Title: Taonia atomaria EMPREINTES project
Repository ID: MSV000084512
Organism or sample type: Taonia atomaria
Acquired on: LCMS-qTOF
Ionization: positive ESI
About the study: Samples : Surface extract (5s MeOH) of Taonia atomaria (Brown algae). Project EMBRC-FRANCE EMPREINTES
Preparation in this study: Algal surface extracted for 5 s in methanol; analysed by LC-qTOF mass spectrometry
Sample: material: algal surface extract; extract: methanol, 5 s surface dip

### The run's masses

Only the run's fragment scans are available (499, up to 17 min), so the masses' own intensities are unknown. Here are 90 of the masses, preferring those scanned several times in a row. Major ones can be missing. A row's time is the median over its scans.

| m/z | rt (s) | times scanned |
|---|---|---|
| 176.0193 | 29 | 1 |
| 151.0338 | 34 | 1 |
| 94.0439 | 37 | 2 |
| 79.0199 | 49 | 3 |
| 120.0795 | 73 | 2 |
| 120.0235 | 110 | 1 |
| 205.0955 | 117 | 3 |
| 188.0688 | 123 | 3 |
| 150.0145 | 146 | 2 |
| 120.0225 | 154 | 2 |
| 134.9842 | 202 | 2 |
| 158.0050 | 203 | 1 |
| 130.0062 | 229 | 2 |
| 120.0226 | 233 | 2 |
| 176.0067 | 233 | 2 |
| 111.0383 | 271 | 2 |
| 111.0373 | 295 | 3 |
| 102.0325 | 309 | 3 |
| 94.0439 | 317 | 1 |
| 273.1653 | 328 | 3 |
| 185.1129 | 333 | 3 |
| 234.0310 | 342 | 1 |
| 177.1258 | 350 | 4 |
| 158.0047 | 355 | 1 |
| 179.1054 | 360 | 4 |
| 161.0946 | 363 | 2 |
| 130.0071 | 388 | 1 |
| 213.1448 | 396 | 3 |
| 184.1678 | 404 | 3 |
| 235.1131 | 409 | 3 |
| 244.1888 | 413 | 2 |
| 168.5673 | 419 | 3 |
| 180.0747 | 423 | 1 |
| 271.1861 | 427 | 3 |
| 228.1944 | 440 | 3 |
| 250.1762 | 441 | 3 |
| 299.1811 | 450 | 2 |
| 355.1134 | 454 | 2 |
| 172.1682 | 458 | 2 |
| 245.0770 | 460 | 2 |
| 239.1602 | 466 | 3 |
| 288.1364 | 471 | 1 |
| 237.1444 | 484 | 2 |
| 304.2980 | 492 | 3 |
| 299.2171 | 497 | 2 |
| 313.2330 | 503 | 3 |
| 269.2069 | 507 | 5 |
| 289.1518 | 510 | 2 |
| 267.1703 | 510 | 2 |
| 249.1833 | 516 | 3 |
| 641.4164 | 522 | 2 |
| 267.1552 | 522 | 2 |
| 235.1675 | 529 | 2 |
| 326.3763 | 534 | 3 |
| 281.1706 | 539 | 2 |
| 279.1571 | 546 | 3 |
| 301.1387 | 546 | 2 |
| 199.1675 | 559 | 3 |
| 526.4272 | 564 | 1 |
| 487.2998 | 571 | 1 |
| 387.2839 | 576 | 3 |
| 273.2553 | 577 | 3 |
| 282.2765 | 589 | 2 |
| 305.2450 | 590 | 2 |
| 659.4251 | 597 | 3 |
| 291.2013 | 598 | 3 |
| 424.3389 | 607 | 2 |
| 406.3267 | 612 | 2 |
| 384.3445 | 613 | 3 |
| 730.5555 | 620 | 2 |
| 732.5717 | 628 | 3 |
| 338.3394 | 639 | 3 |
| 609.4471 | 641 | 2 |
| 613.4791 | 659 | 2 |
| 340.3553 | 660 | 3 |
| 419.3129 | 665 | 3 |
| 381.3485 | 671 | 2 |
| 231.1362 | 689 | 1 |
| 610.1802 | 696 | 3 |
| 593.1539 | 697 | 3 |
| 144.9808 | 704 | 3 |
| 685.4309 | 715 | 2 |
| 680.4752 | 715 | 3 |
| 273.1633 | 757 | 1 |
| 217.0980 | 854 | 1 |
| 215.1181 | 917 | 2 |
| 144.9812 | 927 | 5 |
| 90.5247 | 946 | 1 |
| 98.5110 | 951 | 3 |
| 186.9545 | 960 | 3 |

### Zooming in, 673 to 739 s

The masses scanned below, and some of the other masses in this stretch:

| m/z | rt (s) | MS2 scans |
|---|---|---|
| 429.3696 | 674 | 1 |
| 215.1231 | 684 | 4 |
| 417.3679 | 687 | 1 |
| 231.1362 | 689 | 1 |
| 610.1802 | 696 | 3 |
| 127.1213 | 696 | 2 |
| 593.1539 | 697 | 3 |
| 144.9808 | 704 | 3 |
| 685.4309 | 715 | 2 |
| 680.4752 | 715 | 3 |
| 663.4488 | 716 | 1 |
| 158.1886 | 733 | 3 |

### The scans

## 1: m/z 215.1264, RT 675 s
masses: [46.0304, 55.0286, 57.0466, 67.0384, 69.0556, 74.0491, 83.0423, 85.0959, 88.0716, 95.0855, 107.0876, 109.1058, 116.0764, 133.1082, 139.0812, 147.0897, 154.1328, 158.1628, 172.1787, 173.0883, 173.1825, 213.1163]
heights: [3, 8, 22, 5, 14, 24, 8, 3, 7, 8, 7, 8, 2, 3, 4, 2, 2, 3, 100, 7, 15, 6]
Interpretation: Small ions: 95.0855 C7H11+, 55.0286 C2H3N2+.

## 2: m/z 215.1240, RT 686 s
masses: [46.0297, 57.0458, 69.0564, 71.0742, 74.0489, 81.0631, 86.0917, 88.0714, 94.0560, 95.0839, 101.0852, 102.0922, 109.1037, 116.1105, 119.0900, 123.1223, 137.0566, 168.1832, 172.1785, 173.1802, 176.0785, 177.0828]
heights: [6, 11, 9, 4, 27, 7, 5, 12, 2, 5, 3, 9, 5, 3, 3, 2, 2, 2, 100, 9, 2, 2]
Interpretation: Small ions: 102.0922 C5H12NO+, 57.0458 C2H5N2+.

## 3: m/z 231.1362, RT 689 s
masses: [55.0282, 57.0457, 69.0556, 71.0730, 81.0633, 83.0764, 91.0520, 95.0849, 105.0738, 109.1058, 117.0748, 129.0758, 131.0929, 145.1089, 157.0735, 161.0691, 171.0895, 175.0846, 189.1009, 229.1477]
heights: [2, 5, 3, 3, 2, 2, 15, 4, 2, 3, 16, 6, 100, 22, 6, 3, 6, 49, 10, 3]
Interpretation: Composition C15H19O2+; not identified further. A better scan would help confirm this. Much of the strong signal is not assigned to this ion.

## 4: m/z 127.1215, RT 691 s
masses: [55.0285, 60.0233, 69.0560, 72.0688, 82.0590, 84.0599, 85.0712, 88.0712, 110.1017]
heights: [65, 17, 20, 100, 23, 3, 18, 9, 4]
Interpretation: Ion C7H15N2+, likely [M+H]+ of C7H14N2; structure open.
Peak formulas, by exact mass:
  55.0285 C2H3N2+

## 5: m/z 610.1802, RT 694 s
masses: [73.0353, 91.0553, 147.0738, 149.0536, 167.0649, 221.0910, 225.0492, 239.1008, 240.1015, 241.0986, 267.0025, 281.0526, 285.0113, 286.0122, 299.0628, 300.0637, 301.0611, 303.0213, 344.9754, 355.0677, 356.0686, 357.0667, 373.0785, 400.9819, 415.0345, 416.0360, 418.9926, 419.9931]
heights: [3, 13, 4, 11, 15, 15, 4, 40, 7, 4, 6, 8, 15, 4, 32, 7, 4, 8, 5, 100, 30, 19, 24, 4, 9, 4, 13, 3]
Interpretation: Reads as siloxane background ion.

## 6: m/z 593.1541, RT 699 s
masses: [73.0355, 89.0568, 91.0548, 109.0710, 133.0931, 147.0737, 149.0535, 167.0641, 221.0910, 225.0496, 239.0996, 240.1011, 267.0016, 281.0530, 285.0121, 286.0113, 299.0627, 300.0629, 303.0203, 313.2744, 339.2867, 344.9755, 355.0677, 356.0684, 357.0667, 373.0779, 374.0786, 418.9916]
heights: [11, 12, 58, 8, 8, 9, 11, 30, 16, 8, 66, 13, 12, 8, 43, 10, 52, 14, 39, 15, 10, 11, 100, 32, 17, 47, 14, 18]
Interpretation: Reads as siloxane background ion.

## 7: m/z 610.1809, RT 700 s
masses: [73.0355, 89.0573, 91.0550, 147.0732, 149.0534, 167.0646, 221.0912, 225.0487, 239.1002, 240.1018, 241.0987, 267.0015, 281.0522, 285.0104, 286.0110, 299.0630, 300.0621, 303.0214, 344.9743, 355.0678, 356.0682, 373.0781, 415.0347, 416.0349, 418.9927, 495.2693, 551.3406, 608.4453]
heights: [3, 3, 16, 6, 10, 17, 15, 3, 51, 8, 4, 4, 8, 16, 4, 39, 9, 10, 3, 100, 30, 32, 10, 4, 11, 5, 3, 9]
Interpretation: Reads as siloxane background ion.

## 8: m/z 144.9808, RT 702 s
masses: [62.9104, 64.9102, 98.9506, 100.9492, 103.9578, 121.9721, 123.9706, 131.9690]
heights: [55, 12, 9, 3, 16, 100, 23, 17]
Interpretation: Reads as inorganic or metal-containing ion.

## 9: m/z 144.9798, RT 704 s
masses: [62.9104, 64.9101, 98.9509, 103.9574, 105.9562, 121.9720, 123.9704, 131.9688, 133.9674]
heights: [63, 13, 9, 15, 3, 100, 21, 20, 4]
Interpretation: Reads as inorganic or metal-containing ion.

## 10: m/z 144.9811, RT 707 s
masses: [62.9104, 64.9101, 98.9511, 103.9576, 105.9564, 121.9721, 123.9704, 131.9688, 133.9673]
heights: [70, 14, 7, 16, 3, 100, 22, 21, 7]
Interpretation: Reads as inorganic or metal-containing ion.

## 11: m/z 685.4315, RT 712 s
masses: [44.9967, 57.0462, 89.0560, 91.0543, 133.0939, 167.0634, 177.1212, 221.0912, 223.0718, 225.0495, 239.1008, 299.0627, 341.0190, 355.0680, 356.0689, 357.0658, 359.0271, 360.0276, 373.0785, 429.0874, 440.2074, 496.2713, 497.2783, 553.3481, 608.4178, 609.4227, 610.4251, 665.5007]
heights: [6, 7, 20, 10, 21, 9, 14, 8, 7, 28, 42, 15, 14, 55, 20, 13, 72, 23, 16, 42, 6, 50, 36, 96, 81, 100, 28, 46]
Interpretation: Ion formula probably C42H63NaO4P+. Another ion of the same compound would help confirm this.

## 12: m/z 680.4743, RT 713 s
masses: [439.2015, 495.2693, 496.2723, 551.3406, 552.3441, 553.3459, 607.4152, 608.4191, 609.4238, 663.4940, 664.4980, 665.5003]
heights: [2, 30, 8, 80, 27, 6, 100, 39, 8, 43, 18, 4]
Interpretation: Ion formula probably C42H67NO4P+. A better scan would help confirm this.
Peak formulas, by exact mass:
  495.2693 C30H40O4P+

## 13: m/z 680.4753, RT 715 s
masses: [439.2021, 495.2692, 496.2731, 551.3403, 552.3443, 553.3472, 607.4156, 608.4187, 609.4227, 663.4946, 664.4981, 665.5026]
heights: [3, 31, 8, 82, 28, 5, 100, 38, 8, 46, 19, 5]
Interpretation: Ion formula probably C42H67NO4P+. A better scan would help confirm this. Much of the strong signal is not assigned to this ion.

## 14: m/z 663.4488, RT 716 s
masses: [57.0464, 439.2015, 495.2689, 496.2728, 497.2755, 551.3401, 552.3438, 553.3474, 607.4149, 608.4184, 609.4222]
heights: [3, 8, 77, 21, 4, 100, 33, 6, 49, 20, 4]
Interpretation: Composition C42H64O4P+; not identified further. A better scan would help confirm this. Much of the strong signal is not assigned to this ion.

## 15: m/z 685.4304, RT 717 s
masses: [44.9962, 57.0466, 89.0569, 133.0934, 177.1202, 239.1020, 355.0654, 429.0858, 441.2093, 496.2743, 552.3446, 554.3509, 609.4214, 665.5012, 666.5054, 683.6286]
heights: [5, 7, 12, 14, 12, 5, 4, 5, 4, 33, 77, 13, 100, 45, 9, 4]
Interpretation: Ion formula probably C42H63NaO4P+. Another ion of the same compound would help confirm this.

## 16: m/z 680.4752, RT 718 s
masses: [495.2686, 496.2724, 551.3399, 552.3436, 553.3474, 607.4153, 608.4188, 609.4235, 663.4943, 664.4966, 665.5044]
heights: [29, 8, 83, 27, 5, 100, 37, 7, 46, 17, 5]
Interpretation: Ion formula probably C42H67NO4P+. A better scan would help confirm this. Much of the strong signal is not assigned to this ion.

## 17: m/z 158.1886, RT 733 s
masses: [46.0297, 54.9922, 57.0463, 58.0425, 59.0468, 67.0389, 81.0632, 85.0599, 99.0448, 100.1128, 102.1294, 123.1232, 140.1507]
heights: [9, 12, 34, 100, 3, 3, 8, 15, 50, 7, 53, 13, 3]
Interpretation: Ion formula probably C10H24N+. Much of the strong signal is not assigned to this ion.

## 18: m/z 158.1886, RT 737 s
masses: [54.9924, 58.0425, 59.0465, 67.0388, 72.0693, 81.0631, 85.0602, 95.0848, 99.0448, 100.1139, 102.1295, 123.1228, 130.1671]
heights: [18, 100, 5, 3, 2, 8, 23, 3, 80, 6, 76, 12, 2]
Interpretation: Ion formula probably C10H24N+. Much of the strong signal is not assigned to this ion.

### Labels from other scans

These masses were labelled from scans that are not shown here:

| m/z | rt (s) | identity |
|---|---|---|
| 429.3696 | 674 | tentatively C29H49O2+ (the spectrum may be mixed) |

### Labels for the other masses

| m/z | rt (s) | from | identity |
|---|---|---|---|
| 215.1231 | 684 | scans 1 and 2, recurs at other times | unlabelled (perhaps background, or a peak's tail) |
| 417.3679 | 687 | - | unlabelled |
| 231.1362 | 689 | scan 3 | probably C15H19O2+ (the spectrum may be mixed) |
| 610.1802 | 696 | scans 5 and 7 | probably a siloxane background ion |
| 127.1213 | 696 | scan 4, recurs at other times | probably C7H14N2 [M+H]+ (perhaps background, or a peak's tail) |
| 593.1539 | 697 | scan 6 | probably a siloxane background ion |
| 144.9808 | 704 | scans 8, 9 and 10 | probably an inorganic or metal-containing ion |
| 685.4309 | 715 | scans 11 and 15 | tentatively C42H63NaO4P+ |
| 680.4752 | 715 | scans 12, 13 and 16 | tentatively C42H67NO4P+ |
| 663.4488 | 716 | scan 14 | probably C42H64O4P+ (the spectrum may be mixed) |
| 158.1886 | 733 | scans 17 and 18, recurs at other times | tentatively C10H24N+ (the spectrum may be mixed) (perhaps background, or a peak's tail) |